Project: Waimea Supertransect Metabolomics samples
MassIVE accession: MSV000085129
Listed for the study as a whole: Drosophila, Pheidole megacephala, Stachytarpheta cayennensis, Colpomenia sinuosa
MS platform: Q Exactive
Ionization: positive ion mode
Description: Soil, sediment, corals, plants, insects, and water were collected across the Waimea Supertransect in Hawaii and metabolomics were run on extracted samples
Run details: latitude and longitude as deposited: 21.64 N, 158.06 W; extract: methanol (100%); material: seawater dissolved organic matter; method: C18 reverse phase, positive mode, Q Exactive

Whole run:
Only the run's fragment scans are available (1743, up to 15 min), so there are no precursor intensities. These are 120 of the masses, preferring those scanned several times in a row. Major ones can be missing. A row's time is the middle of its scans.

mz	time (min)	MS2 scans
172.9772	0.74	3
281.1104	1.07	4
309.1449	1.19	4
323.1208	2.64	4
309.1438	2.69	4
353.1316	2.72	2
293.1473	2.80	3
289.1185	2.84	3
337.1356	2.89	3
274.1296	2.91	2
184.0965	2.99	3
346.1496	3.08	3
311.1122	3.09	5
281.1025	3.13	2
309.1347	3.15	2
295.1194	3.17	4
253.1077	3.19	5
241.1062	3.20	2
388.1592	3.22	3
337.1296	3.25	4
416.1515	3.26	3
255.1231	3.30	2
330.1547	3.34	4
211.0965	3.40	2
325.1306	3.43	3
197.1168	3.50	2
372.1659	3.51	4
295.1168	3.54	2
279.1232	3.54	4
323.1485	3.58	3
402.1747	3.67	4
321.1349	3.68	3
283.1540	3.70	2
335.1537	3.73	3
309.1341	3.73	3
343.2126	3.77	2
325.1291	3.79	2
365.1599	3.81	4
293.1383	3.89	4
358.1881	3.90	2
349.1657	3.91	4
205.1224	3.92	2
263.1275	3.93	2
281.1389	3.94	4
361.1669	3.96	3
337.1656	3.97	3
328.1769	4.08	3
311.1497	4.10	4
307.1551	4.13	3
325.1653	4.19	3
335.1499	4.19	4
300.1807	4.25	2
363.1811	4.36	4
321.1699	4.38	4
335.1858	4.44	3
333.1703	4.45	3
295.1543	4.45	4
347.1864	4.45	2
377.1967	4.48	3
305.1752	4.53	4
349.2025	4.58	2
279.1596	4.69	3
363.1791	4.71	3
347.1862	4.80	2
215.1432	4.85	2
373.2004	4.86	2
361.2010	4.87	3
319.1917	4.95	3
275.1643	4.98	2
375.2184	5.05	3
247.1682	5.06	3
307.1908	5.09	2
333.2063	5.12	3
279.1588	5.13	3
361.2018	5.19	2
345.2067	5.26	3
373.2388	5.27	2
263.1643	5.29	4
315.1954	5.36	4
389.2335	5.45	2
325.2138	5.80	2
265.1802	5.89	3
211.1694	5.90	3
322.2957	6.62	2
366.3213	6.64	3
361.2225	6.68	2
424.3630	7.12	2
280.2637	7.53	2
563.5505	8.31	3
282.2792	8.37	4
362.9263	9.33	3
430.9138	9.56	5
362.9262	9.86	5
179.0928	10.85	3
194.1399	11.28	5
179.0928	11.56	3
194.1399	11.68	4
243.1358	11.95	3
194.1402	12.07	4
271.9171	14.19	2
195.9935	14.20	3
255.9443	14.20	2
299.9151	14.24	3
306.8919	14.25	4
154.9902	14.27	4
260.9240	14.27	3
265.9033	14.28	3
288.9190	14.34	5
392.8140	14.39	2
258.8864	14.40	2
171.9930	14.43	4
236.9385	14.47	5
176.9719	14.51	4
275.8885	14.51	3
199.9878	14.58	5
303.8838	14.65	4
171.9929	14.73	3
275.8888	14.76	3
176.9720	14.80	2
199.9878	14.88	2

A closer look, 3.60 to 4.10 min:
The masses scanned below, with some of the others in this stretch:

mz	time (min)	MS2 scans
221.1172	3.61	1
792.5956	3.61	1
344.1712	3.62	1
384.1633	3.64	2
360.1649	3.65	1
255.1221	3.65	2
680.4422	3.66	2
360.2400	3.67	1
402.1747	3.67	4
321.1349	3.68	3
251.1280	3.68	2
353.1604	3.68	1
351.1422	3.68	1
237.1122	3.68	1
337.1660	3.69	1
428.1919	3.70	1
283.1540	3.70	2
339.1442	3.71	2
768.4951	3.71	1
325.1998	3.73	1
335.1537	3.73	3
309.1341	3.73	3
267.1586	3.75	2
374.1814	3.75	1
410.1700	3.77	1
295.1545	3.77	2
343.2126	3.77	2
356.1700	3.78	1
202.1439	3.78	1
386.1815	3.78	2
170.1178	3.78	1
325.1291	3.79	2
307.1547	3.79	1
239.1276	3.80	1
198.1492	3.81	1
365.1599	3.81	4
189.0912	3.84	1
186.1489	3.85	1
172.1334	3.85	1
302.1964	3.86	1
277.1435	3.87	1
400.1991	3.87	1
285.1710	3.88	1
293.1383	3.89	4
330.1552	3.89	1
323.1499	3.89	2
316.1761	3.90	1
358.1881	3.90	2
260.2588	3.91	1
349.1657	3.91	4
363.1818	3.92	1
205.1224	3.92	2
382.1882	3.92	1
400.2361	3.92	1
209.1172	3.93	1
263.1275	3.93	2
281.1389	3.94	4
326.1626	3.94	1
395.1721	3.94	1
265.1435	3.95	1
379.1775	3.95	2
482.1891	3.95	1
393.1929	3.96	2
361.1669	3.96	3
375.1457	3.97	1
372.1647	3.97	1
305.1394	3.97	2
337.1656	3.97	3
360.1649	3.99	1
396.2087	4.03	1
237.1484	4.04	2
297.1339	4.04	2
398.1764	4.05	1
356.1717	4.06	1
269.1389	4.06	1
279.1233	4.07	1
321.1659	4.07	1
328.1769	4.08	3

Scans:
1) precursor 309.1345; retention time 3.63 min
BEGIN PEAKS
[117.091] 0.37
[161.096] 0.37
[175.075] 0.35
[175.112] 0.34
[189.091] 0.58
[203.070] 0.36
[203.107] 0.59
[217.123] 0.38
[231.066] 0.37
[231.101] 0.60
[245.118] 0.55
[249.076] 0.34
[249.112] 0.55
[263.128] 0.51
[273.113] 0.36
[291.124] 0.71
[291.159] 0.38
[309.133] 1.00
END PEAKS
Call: C16H21O6+; most likely C16H20O6 as [M+H]+. No structure assigned.
Peak assignments: 309.133: precursor; 291.124: C16H19O5+ (loss of H2O); 273.113: C16H17O4+ (loss of 2 H2O); 263.128: C15H19O4+ (loss of CH2O2); 249.112: C14H17O4+ (loss of C2H4O2); 249.076: C13H13O5+ (loss of C3H8O); 245.118: C15H17O3+ (loss of CH2O2 + H2O); 231.101: C14H15O3+ (loss of C2H6O3); 231.066: C13H11O4+; 217.123: C14H17O2+ (loss of C2H4O4); 203.107: C13H15O2+; 203.070: C12H11O3+; 189.091: C12H13O2+; 175.112: C12H15O+; 175.075: C11H11O2+; 161.096: C11H13O+; 117.091: C6H13O2+

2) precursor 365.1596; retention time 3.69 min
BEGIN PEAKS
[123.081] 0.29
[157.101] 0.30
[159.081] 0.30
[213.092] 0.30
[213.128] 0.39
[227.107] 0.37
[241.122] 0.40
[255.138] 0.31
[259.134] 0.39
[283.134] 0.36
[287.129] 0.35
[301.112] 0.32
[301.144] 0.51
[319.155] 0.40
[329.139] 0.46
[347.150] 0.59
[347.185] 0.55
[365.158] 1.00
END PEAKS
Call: C19H25O7+; most likely C19H24O7 as [M+H]+. No structure assigned.
Peak assignments: 365.158: precursor; 347.150: C19H23O6+ (loss of H2O); 329.139: C19H21O5+ (loss of 2 H2O); 319.155: C18H23O5+ (loss of CH2O2); 301.144: C18H21O4+ (loss of CH2O2 + H2O); 287.129: C17H19O4+ (loss of C2H6O3); 283.134: C18H19O3+; 259.134: C16H19O3+; 255.138: C17H19O2+; 241.122: C16H17O2+; 227.107: C15H15O2+; 213.128: C15H17O+; 213.092: C14H13O2+; 159.081: C11H11O+; 157.101: C12H13+; 123.081: C8H11O+

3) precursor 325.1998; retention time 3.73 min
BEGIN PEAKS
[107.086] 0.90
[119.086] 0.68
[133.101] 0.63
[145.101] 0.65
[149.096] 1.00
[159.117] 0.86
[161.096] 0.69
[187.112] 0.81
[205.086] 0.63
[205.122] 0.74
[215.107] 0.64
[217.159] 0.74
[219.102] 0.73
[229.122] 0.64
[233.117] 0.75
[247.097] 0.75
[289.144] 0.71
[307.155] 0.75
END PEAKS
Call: Ion formula C18H29O5+; adduct and structure open.
Peak assignments: 229.122: C15H17O2+; 217.159: C15H21O+; 205.122: C13H17O2+; 161.096: C11H13O+; 159.117: C12H15+; 149.096: C10H13O+; 145.101: C11H13+; 133.101: C10H13+; 119.086: C9H11+; 107.086: C8H11+

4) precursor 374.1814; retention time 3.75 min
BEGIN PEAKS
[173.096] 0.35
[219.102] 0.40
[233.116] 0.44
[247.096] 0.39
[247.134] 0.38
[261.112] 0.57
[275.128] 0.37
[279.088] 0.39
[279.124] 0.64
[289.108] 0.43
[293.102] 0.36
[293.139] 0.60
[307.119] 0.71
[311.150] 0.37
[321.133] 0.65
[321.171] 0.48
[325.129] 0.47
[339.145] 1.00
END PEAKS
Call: C17H28NO8+; most likely C17H24O8 as [M+NH4]+. No structure assigned.
Peak assignments: 339.145: C17H23O7+ (loss of H2O + NH3); 325.129: C16H21O7+; 321.133: C17H21O6+ (loss of 2 H2O + NH3); 311.150: C16H23O6+ (loss of CH5NO2); 307.119: C16H19O6+; 293.139: C16H21O5+; 293.102: C15H17O6+; 289.108: C16H17O5+; 279.124: C15H19O5+; 279.088: C14H15O6+; 275.128: C16H19O4+; 261.112: C15H17O4+; 247.134: C15H19O3+; 247.096: C14H15O4+; 173.096: C12H13O+

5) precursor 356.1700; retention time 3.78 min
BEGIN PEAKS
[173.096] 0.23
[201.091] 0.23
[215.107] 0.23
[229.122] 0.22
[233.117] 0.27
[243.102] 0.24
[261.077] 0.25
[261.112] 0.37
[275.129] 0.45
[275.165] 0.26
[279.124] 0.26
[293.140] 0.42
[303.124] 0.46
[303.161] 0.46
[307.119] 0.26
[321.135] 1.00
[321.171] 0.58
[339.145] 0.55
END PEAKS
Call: C17H26NO7+; most likely C17H22O7 as [M+NH4]+. No structure assigned.
Peak assignments: 339.145: C17H23O7+ (loss of NH3); 321.135: C17H21O6+ (loss of H2O + NH3); 307.119: C16H19O6+; 303.124: C17H19O5+ (loss of 2 H2O + NH3); 293.140: C16H21O5+ (loss of CH5NO2); 279.124: C15H19O5+ (loss of C2H7NO2); 275.129: C16H19O4+; 261.112: C15H17O4+; 261.077: C14H13O5+; 243.102: C15H15O3+; 233.117: C14H17O3+; 229.122: C15H17O2+; 215.107: C14H15O2+; 173.096: C12H13O+

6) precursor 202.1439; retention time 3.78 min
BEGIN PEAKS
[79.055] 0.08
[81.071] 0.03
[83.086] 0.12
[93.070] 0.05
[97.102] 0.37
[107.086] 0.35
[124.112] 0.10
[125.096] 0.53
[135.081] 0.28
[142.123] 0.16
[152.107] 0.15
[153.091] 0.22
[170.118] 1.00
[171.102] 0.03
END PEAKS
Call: C10H20NO3+; most likely C10H19NO3 as [M+H]+. No structure assigned. Likely class: Fatty Acyls.
Peak assignments: 170.118: C9H16NO2+ (loss of CH4O); 153.091: C9H13O2+; 152.107: C9H14NO+; 142.123: C8H16NO+ (loss of C2H4O2); 135.081: C9H11O+; 125.096: C8H13O+ (loss of C2H7NO2); 124.112: C8H14N+ (loss of C2H6O3); 107.086: C8H11+; 97.102: C7H13+; 93.070: C7H9+; 83.086: C6H11+; 79.055: C6H7+
Candidates for C10H19NO3 [M+H]+, with the chance of each: methyl 9-amino-9-oxononanoate, COC(=O)CCCCCCCC(N)=O, p=0.42; 10-amino-10-oxodecanoic acid, NC(=O)CCCCCCCCC(=O)O, p=0.03; 8-amino-3,6-dimethyl-8-oxooctanoic acid, CC(CCC(C)CC(=O)O)CC(N)=O, p=0.03; something else, p=0.52

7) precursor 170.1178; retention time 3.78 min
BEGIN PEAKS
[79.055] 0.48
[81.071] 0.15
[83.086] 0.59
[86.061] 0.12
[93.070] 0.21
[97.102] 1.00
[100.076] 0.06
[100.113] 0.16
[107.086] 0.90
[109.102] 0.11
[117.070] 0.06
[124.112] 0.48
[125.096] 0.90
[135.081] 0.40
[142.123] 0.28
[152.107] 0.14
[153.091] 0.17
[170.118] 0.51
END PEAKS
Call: Ion formula C9H16NO2+; adduct and structure open. Possibly formed in the source.
Peak assignments: 170.118: precursor; 153.091: C9H13O2+ (loss of NH3); 152.107: C9H14NO+ (loss of H2O); 142.123: C8H16NO+ (loss of CO); 135.081: C9H11O+ (loss of H2O + NH3); 125.096: C8H13O+ (loss of CH3NO); 124.112: C8H14N+ (loss of CH2O2); 117.070: C9H9+ (loss of 2 H2O + NH3); 109.102: C8H13+ (loss of CH3NO2); 107.086: C8H11+ (loss of CH5NO2); 100.113: C6H14N+ (loss of C3H2O2); 100.076: C5H10NO+ (loss of C4H6O); 97.102: C7H13+ (loss of C2H3NO2); 93.070: C7H9+ (loss of C2H7NO2); 86.061: C4H8NO+ (loss of C5H8O); 83.086: C6H11+ (loss of C3H5NO2); 81.071: C6H9+ (loss of C3H7NO2); 79.055: C6H7+ (loss of C3H9NO2)

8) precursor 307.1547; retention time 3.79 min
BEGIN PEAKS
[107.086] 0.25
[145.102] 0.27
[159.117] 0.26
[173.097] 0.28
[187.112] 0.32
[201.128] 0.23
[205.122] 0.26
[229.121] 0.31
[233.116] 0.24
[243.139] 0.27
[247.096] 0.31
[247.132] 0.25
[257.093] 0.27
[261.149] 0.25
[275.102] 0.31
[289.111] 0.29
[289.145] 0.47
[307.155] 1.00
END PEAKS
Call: Ion formula C17H23O5+; adduct and structure open.
Peak assignments: 307.155: precursor; 289.145: C17H21O4+ (loss of H2O); 261.149: C16H21O3+ (loss of CH2O2); 247.132: C15H19O3+ (loss of C2H4O2); 247.096: C14H15O4+ (loss of C3H8O); 243.139: C16H19O2+ (loss of CH2O2 + H2O); 205.122: C13H17O2+; 201.128: C14H17O+; 187.112: C13H15O+; 173.097: C12H13O+; 159.117: C12H15+; 145.102: C11H13+; 107.086: C8H11+
Candidates for C17H22O5 [M+H]+, with the chance of each: Tenulin, CC1CC2OC(=O)C3(C)C2C(OC3(C)O)C2(C)C(=O)C=CC12, p=0.11; something else, p=0.89

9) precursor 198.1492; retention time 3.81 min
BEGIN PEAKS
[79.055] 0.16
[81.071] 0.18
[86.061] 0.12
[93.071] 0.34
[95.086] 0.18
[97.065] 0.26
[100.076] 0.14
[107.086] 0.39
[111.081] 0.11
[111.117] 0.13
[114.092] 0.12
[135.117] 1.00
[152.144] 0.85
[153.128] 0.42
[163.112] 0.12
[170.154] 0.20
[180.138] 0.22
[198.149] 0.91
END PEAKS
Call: Ion formula C11H20NO2+; adduct and structure open.
Peak assignments: 198.149: precursor; 180.138: C11H18NO+ (loss of H2O); 170.154: C10H20NO+ (loss of CO); 163.112: C11H15O+ (loss of H2O + NH3); 153.128: C10H17O+ (loss of CH3NO); 152.144: C10H18N+ (loss of CH2O2); 135.117: C10H15+ (loss of CH5NO2); 114.092: C6H12NO+ (loss of C5H8O); 111.117: C8H15+ (loss of C3H5NO2); 111.081: C7H11O+ (loss of C4H9NO); 107.086: C8H11+ (loss of C3H9NO2); 100.076: C5H10NO+ (loss of C6H10O); 97.065: C6H9O+; 95.086: C7H11+; 93.071: C7H9+; 86.061: C4H8NO+; 81.071: C6H9+; 79.055: C6H7+

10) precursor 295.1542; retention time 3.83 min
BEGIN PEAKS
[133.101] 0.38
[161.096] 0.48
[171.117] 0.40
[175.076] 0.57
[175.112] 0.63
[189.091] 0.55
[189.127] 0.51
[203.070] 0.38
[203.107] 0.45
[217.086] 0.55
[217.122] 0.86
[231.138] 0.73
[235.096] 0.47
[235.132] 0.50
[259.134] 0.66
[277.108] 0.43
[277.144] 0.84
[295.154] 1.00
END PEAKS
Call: Ion formula C16H23O5+; adduct and structure open.
Peak assignments: 295.154: precursor; 277.144: C16H21O4+ (loss of H2O); 259.134: C16H19O3+ (loss of 2 H2O); 235.132: C14H19O3+ (loss of C2H4O2); 231.138: C15H19O2+ (loss of CH2O2 + H2O); 217.122: C14H17O2+ (loss of C2H6O3); 217.086: C13H13O3+; 203.107: C13H15O2+ (loss of C3H8O3); 189.127: C13H17O+; 189.091: C12H13O2+; 175.112: C12H15O+; 175.076: C11H11O2+; 171.117: C13H15+; 161.096: C11H13O+; 133.101: C10H13+

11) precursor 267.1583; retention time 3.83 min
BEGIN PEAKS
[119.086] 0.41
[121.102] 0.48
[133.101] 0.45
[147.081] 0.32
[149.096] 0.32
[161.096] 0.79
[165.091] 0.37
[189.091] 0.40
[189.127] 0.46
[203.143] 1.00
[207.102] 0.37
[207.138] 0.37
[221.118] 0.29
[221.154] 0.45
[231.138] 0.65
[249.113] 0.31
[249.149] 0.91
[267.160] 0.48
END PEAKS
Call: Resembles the [M+H]+ spectrum of Damsin (C=C1C(=O)OC2C1CCC(C)C1CCC(=O)C12C, m/z 249.1485); the precursor differs by +H2O. Ion formula C15H23O4+. The link is tentative.
Peak assignments: 267.160: precursor; 249.149: C15H21O3+ (loss of H2O); 231.138: C15H19O2+ (loss of 2 H2O); 221.154: C14H21O2+ (loss of CH2O2); 207.138: C13H19O2+ (loss of C2H4O2); 207.102: C12H15O3+ (loss of C3H8O); 203.143: C14H19O+ (loss of CH2O2 + H2O); 189.127: C13H17O+ (loss of C2H6O3); 189.091: C12H13O2+; 165.091: C10H13O2+; 161.096: C11H13O+; 149.096: C10H13O+; 147.081: C10H11O+; 133.101: C10H13+; 121.102: C9H13+; 119.086: C9H11+

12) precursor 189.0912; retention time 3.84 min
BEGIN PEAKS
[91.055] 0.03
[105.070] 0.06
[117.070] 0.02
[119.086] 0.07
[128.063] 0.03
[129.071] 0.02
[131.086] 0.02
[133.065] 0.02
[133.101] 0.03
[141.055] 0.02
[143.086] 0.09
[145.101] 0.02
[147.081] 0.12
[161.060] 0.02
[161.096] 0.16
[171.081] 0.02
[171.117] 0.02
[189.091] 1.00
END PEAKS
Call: Ion formula C12H13O2+; adduct and structure open.
Peak assignments: 189.091: precursor; 171.081: C12H11O+ (loss of H2O); 161.096: C11H13O+ (loss of CO); 161.060: C10H9O2+ (loss of C2H4); 147.081: C10H11O+ (loss of C2H2O); 145.101: C11H13+ (loss of CO2); 143.086: C11H11+ (loss of CH2O2); 133.101: C10H13+ (loss of C2O2); 133.065: C9H9O+ (loss of C3H4O); 131.086: C10H11+ (loss of C2H2O2); 129.071: C10H9+ (loss of C2H4O2); 128.063: C10H8+•; 119.086: C9H11+ (loss of C3H2O2); 117.070: C9H9+ (loss of C3H4O2); 105.070: C8H9+ (loss of C4H4O2); 91.055: C7H7+ (loss of C5H6O2)

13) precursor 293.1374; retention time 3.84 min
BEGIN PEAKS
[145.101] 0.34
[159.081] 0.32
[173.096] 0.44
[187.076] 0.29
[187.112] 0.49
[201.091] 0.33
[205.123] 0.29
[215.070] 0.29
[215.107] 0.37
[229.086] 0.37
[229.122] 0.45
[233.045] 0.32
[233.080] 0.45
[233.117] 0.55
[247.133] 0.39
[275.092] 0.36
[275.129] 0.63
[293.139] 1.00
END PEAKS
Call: Ion formula C16H21O5+; adduct and structure open.
Peak assignments: 293.139: precursor; 275.129: C16H19O4+ (loss of H2O); 247.133: C15H19O3+ (loss of CH2O2); 233.117: C14H17O3+ (loss of C2H4O2); 233.080: C13H13O4+ (loss of C3H8O); 229.122: C15H17O2+ (loss of CH2O2 + H2O); 229.086: C14H13O3+; 215.107: C14H15O2+ (loss of C2H6O3); 215.070: C13H11O3+; 205.123: C13H17O2+ (loss of C3H4O3); 201.091: C13H13O2+ (loss of C3H8O3); 187.112: C13H15O+; 187.076: C12H11O2+; 173.096: C12H13O+; 159.081: C11H11O+; 145.101: C11H13+

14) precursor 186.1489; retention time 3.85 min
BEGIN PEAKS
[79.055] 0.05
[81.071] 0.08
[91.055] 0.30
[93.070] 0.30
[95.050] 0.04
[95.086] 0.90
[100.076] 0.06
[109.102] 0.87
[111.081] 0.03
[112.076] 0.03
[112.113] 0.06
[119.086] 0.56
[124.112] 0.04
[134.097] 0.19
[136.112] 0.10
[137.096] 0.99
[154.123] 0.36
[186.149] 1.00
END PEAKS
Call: Level 3: related to the [M+H]+ ion of gabapentin, NCC1(CC(=O)O)CCCCC1, with +CH2 (+14.0157 Da). So [M+H]+ of C10H19NO2. The link is tentative.
Peak assignments: 186.149: precursor; 154.123: C9H16NO+ (loss of CH4O); 137.096: C9H13O+; 136.112: C9H14N+; 124.112: C8H14N+ (loss of C2H6O2); 119.086: C9H11+; 112.113: C7H14N+ (loss of C3H6O2); 109.102: C8H13+ (loss of C2H7NO2); 95.086: C7H11+ (loss of C3H9NO2); 93.070: C7H9+; 91.055: C7H7+; 81.071: C6H9+; 79.055: C6H7+

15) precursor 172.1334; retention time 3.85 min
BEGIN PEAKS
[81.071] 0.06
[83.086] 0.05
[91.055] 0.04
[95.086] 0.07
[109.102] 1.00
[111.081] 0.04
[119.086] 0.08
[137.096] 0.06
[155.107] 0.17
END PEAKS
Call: C9H18NO2+; most likely C9H14O2 as [M+NH4]+. No structure assigned.
Peak assignments: 155.107: C9H15O2+ (loss of NH3); 137.096: C9H13O+ (loss of H2O + NH3); 119.086: C9H11+ (loss of 2 H2O + NH3); 109.102: C8H13+ (loss of CH5NO2); 95.086: C7H11+ (loss of C2H7NO2); 91.055: C7H7+; 83.086: C6H11+ (loss of C3H7NO2); 81.071: C6H9+ (loss of C3H9NO2)

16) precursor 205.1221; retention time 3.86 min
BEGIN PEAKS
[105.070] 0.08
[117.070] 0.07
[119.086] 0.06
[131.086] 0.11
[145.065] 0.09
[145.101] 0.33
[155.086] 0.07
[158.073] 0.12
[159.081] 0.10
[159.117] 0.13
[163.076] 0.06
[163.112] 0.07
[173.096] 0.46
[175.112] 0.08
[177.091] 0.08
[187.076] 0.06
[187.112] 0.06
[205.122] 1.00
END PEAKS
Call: Ion formula C13H17O2+; adduct and structure open.
Peak assignments: 205.122: precursor; 187.112: C13H15O+ (loss of H2O); 177.091: C11H13O2+ (loss of C2H4); 175.112: C12H15O+ (loss of CH2O); 173.096: C12H13O+ (loss of CH4O); 163.112: C11H15O+ (loss of C2H2O); 163.076: C10H11O2+ (loss of C3H6); 159.117: C12H15+ (loss of CH2O2); 159.081: C11H11O+ (loss of C2H6O); 158.073: C11H10O+•; 155.086: C12H11+; 145.101: C11H13+ (loss of C2H4O2); 145.065: C10H9O+ (loss of C3H8O); 131.086: C10H11+ (loss of C3H6O2); 119.086: C9H11+ (loss of C4H6O2); 117.070: C9H9+ (loss of C4H8O2); 105.070: C8H9+

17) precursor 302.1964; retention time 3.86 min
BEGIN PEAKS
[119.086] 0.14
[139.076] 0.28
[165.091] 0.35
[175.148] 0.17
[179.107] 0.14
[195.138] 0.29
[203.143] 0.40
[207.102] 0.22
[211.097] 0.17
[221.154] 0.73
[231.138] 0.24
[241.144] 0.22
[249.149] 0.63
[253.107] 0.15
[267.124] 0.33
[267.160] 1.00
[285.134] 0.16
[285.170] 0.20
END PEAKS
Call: C15H28NO5+; most likely C15H24O5 as [M+NH4]+. No structure assigned.
Peak assignments: 285.170: C15H25O5+ (loss of NH3); 267.160: C15H23O4+ (loss of H2O + NH3); 249.149: C15H21O3+ (loss of 2 H2O + NH3); 241.144: C13H21O4+ (loss of C2H7NO); 231.138: C15H19O2+; 221.154: C14H21O2+; 207.102: C12H15O3+; 203.143: C14H19O+; 195.138: C12H19O2+; 175.148: C13H19+; 165.091: C10H13O2+; 139.076: C8H11O2+; 119.086: C9H11+

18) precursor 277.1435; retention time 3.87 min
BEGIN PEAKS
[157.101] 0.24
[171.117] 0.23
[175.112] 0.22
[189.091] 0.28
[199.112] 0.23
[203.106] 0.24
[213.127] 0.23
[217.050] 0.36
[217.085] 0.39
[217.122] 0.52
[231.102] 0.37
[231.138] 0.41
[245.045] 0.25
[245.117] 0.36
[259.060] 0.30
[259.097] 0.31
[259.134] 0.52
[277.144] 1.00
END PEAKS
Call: Ion formula C16H21O4+; adduct and structure open.
Peak assignments: 277.144: precursor; 259.134: C16H19O3+ (loss of H2O); 245.117: C15H17O3+ (loss of CH4O); 231.138: C15H19O2+ (loss of CH2O2); 231.102: C14H15O3+ (loss of C2H6O); 217.122: C14H17O2+ (loss of C2H4O2); 213.127: C15H17O+ (loss of CH2O2 + H2O); 199.112: C14H15O+ (loss of C2H6O3); 189.091: C12H13O2+ (loss of C4H8O2); 175.112: C12H15O+; 171.117: C13H15+; 157.101: C12H13+

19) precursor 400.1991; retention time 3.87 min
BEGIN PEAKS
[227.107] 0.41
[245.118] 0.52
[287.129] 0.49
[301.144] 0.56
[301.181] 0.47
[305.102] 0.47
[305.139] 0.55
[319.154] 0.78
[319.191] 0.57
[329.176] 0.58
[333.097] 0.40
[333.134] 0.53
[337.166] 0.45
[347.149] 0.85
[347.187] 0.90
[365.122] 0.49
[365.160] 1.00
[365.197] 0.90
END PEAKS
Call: C19H30NO8+; most likely C19H26O8 as [M+NH4]+. No structure assigned.
Peak assignments: 365.160: C19H25O7+ (loss of H2O + NH3); 347.149: C19H23O6+ (loss of 2 H2O + NH3); 337.166: C18H25O6+ (loss of CH5NO2); 333.134: C18H21O6+; 319.154: C18H23O5+; 305.139: C17H21O5+; 305.102: C16H17O6+; 301.144: C18H21O4+; 287.129: C17H19O4+

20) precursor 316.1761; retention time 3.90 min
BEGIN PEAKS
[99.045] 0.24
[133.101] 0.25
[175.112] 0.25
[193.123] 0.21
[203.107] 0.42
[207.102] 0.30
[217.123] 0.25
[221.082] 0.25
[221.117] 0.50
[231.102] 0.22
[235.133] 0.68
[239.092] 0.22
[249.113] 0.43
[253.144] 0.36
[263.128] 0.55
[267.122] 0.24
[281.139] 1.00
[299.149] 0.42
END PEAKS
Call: C15H26NO6+; most likely C15H22O6 as [M+NH4]+. No structure assigned.
Peak assignments: 299.149: C15H23O6+ (loss of NH3); 281.139: C15H21O5+ (loss of H2O + NH3); 267.122: C14H19O5+; 263.128: C15H19O4+ (loss of 2 H2O + NH3); 253.144: C14H21O4+ (loss of CH5NO2); 249.113: C14H17O4+; 239.092: C12H15O5+; 235.133: C14H19O3+; 231.102: C14H15O3+; 221.117: C13H17O3+; 221.082: C12H13O4+; 217.123: C14H17O2+; 207.102: C12H15O3+; 203.107: C13H15O2+; 193.123: C12H17O2+; 175.112: C12H15O+; 133.101: C10H13+; 99.045: C5H7O2+

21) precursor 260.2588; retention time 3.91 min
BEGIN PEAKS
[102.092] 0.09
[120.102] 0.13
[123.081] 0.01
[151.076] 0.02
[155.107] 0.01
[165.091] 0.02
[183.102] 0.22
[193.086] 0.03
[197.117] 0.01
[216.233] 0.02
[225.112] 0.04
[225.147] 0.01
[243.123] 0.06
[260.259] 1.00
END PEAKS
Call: Ion formula probably C15H34NO2+.

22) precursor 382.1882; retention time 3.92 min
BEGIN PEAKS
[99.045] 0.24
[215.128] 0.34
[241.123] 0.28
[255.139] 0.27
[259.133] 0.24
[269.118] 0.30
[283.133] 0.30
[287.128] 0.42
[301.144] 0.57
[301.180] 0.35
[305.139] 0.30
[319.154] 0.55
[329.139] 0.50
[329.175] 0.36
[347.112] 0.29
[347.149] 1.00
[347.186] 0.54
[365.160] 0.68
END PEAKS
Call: Reads as metal adduct ion.

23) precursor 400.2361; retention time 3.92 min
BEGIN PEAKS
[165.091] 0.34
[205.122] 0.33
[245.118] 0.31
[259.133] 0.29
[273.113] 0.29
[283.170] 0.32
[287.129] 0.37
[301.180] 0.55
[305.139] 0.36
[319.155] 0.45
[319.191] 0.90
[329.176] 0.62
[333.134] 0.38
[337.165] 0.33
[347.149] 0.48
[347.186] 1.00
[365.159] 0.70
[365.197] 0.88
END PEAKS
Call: C20H34NO7+; most likely C20H30O7 as [M+NH4]+. No structure assigned.
Peak assignments: 365.197: C20H29O6+ (loss of H2O + NH3); 347.186: C20H27O5+ (loss of 2 H2O + NH3); 337.165: C18H25O6+; 329.176: C20H25O4+; 319.191: C19H27O4+; 319.155: C18H23O5+; 305.139: C17H21O5+; 301.180: C19H25O3+; 287.129: C17H19O4+; 283.170: C19H23O2+; 205.122: C13H17O2+; 165.091: C10H13O2+

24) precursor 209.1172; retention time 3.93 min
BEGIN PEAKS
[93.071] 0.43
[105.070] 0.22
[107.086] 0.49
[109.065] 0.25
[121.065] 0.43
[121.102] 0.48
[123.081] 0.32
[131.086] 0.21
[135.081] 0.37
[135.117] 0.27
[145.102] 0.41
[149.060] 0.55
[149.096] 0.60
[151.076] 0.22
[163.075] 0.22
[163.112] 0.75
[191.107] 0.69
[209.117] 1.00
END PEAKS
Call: Ion formula C12H17O3+; adduct and structure open.
Peak assignments: 209.117: precursor; 191.107: C12H15O2+ (loss of H2O); 163.112: C11H15O+ (loss of CH2O2); 163.075: C10H11O2+ (loss of C2H6O); 151.076: C9H11O2+ (loss of C3H6O); 149.096: C10H13O+ (loss of C2H4O2); 149.060: C9H9O2+ (loss of C3H8O); 145.102: C11H13+ (loss of CH2O2 + H2O); 135.117: C10H15+ (loss of C2H2O3); 135.081: C9H11O+ (loss of C3H6O2); 131.086: C10H11+ (loss of C2H6O3); 123.081: C8H11O+ (loss of C4H6O2); 121.102: C9H13+ (loss of C3H4O3); 121.065: C8H9O+ (loss of C4H8O2); 109.065: C7H9O+; 107.086: C8H11+; 105.070: C8H9+; 93.071: C7H9+

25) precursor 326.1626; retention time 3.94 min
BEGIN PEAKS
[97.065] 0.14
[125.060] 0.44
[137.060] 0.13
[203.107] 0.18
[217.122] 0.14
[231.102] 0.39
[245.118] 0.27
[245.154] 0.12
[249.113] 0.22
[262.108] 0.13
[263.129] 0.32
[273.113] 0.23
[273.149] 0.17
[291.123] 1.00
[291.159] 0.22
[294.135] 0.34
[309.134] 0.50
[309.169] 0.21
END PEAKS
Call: Ion formula C16H24NO6+; adduct and structure open.
Peak assignments: 309.134: C16H21O6+ (loss of NH3); 294.135: C15H20NO5+ (loss of CH4O); 291.123: C16H19O5+ (loss of H2O + NH3); 273.113: C16H17O4+ (loss of 2 H2O + NH3); 263.129: C15H19O4+ (loss of CH5NO2); 262.108: C14H16NO4+; 249.113: C14H17O4+ (loss of C2H7NO2); 245.118: C15H17O3+; 231.102: C14H15O3+; 217.122: C14H17O2+; 203.107: C13H15O2+; 137.060: C8H9O2+; 125.060: C7H9O2+; 97.065: C6H9O+

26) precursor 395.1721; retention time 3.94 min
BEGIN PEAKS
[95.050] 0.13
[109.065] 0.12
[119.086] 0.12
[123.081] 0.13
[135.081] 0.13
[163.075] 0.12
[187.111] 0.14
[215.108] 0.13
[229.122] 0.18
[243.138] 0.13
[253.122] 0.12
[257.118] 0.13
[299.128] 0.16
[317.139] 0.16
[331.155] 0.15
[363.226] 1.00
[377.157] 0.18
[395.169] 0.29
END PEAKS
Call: C20H27O8+; most likely C20H26O8 as [M+H]+. No structure assigned.
Peak assignments: 395.169: precursor; 331.155: C19H23O5+ (loss of CH2O2 + H2O); 317.139: C18H21O5+ (loss of C2H6O3); 299.128: C18H19O4+; 257.118: C16H17O3+; 253.122: C17H17O2+; 243.138: C16H19O2+; 229.122: C15H17O2+; 215.108: C14H15O2+; 187.111: C13H15O+; 163.075: C10H11O2+; 135.081: C9H11O+; 123.081: C8H11O+; 119.086: C9H11+; 109.065: C7H9O+; 95.050: C6H7O+

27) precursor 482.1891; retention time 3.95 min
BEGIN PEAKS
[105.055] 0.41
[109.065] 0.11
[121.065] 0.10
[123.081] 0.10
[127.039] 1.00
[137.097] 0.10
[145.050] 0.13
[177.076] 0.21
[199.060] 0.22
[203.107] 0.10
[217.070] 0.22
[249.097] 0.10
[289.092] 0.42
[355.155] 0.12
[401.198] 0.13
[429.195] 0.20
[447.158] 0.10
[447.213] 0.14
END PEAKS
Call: Small ions: 105.055 C4H9O3+. Formula: undetermined. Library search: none.

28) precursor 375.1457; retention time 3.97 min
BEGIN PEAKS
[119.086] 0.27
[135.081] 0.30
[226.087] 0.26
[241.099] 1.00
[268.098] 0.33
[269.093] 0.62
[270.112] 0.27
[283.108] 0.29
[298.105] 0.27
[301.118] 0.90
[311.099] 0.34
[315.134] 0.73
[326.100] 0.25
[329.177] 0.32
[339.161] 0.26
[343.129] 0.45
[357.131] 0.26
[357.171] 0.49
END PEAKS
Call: Small ions: 119.086 C9H11+. Formula: undetermined. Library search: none.

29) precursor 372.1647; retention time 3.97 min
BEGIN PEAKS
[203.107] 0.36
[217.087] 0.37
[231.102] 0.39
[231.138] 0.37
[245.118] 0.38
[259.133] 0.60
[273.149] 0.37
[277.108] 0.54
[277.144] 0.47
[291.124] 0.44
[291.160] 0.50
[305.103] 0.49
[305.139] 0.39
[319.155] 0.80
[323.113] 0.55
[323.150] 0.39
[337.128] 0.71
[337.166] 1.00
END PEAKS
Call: Ion formula C17H26NO8+; adduct and structure open.
Peak assignments: 337.128: C17H21O7+ (loss of H2O + NH3); 323.113: C16H19O7+; 305.103: C16H17O6+; 291.124: C16H19O5+; 277.144: C16H21O4+ (loss of CH5NO4); 277.108: C15H17O5+; 259.133: C16H19O3+; 245.118: C15H17O3+; 231.138: C15H19O2+; 231.102: C14H15O3+; 203.107: C13H15O2+

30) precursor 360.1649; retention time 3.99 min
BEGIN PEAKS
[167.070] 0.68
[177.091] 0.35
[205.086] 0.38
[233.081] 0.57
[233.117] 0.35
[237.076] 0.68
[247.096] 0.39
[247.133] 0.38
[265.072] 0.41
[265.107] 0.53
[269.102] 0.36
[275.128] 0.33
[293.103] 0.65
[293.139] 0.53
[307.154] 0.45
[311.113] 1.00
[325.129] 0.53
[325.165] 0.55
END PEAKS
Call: Ion formula probably C16H26NO8+.
Peak assignments: 325.129: C16H21O7+ (loss of H2O + NH3); 311.113: C15H19O7+; 293.103: C15H17O6+; 269.102: C13H17O6+ (loss of C3H9NO2); 265.107: C14H17O5+; 265.072: C13H13O6+; 247.133: C15H19O3+; 247.096: C14H15O4+; 233.117: C14H17O3+; 233.081: C13H13O4+; 177.091: C11H13O2+; 167.070: C9H11O3+

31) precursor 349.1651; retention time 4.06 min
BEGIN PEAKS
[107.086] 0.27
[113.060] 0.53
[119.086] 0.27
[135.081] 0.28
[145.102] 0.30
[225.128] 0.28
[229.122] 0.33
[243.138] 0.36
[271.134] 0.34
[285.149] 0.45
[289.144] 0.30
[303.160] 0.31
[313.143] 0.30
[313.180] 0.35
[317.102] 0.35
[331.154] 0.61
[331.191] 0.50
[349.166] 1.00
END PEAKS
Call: C19H25O6+; most likely C19H24O6 as [M+H]+. No structure assigned.
Peak assignments: 349.166: precursor; 331.154: C19H23O5+ (loss of H2O); 313.143: C19H21O4+ (loss of 2 H2O); 303.160: C18H23O4+ (loss of CH2O2); 289.144: C17H21O4+ (loss of C2H4O2); 285.149: C18H21O3+ (loss of CH2O2 + H2O); 271.134: C17H19O3+ (loss of C2H6O3); 243.138: C16H19O2+; 225.128: C16H17O+; 145.102: C11H13+; 135.081: C9H11O+; 119.086: C9H11+; 113.060: C6H9O2+; 107.086: C8H11+
Candidates for C19H24O6 [M+H]+, with the chance of each: Abyssomicin I, CC1CCC(=O)C2=C3OC4(C)C(C)CC3(OC2=O)C(C=CC1O)C4O, p=0.28; Eurycomalactone, CC1=CC(=O)C(O)C2(C)C1CC(=O)C1(C)C3C(=O)OC(C3C)C(O)C12, p=0.12; Eremantholide A, CC1=CC2OC(=O)C3(C)C2C(CC2(C)OC1=CC2=O)OC3(O)C(C)C, p=0.06; something else, p=0.54

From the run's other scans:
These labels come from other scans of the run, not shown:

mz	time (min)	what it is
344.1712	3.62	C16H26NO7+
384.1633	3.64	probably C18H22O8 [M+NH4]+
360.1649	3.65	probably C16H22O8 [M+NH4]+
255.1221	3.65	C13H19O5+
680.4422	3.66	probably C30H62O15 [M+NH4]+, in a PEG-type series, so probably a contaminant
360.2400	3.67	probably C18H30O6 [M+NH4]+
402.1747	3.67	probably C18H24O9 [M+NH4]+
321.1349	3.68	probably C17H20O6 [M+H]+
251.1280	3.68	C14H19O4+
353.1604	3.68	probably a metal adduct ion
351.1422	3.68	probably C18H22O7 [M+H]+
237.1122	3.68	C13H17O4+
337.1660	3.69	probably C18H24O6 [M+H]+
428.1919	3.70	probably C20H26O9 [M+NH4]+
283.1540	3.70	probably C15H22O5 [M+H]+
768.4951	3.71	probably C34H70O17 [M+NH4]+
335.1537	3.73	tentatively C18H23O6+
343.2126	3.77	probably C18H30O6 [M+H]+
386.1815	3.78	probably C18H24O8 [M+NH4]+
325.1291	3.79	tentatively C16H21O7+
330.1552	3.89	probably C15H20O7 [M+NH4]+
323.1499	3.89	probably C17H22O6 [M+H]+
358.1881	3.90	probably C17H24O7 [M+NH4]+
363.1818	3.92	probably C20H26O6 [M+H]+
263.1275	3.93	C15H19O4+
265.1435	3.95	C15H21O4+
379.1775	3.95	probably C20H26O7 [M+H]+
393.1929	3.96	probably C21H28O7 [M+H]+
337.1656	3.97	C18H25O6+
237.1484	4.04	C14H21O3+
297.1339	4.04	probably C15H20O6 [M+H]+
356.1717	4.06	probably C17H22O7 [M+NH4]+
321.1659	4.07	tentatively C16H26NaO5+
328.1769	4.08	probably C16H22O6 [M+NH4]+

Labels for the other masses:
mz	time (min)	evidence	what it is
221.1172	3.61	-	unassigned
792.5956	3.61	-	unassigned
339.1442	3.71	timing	probably [M+H-H2O]+ of the molecule that gives 374.1814 (C17H24O8)
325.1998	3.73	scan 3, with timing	probably [M+H-H2O]+ of the molecule that gives 343.2126 (C18H30O6)
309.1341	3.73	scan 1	probably C16H20O6 [M+H]+
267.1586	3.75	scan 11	C15H23O4+
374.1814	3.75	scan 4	probably C17H24O8 [M+NH4]+
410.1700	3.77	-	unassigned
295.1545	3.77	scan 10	C16H23O5+
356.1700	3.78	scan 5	probably C17H22O7 [M+NH4]+
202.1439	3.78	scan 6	probably C10H19NO3 [M+H]+
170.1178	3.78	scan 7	C9H16NO2+
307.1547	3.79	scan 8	C17H23O5+
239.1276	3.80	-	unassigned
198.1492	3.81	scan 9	C11H20NO2+
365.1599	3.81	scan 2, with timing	probably [M+H-H2O]+ of the molecule that gives 400.1991 (C19H26O8)
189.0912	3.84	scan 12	C12H13O2+
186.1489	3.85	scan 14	probably C10H19NO2 [M+H]+
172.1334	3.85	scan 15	probably C9H14O2 [M+NH4]+
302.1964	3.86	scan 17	probably C15H24O5 [M+NH4]+
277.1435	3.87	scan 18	C16H21O4+
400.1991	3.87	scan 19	probably C19H26O8 [M+NH4]+
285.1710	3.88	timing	probably [M+H]+ of the molecule that gives 302.1964 (C15H24O5)
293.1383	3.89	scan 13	C16H21O5+
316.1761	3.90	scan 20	probably C15H22O6 [M+NH4]+
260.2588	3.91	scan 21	tentatively C15H34NO2+
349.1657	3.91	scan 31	probably C19H24O6 [M+H]+
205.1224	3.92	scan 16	C13H17O2+
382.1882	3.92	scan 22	probably a metal adduct ion
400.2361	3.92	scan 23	probably C20H30O7 [M+NH4]+
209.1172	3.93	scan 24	C12H17O3+
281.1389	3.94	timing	probably [M+H-H2O]+ of the molecule that gives 316.1761 (C15H22O6)
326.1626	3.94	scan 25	C16H24NO6+
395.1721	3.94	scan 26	probably C20H26O8 [M+H]+
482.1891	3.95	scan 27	unassigned
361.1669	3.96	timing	probably [M+H-H2O]+ of the molecule that gives 379.1775 (C20H26O7)
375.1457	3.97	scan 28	unassigned
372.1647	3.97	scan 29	C17H26NO8+
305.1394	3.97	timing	probably [M+H-H2O]+ of the molecule that gives 323.1499 (C17H22O6)
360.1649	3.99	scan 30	tentatively C16H26NO8+
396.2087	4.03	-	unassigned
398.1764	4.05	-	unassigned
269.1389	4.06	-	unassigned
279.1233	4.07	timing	probably [M+H-H2O]+ of the molecule that gives 297.1339 (C15H20O6)

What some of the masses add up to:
- At 3.75 min, 2 masses probably come from one molecule, C17H24O8: 374.1814 [M+NH4]+ and 339.1442 [M+H-H2O]+.
- At 3.77 min, 2 masses probably come from one molecule, C18H30O6: 343.2126 [M+H]+ and 325.1998 [M+H-H2O]+.
- At 3.86 min, 2 masses probably come from one molecule, C15H24O5: 302.1964 [M+NH4]+ and 285.1710 [M+H]+.
- At 3.87 min, 2 masses probably come from one molecule, C19H26O8: 400.1991 [M+NH4]+ and 365.1599 [M+H-H2O]+.
- At 3.89 min, 2 masses probably come from one molecule, C17H22O6: 323.1499 [M+H]+ and 305.1394 [M+H-H2O]+.
- At 3.90 min, 2 masses probably come from one molecule, C15H22O6: 316.1761 [M+NH4]+ and 281.1389 [M+H-H2O]+.
- At 3.95 min, 2 masses probably come from one molecule, C20H26O7: 379.1775 [M+H]+ and 361.1669 [M+H-H2O]+.
- At 4.04 min, 2 masses probably come from one molecule, C15H20O6: 297.1339 [M+H]+ and 279.1233 [M+H-H2O]+.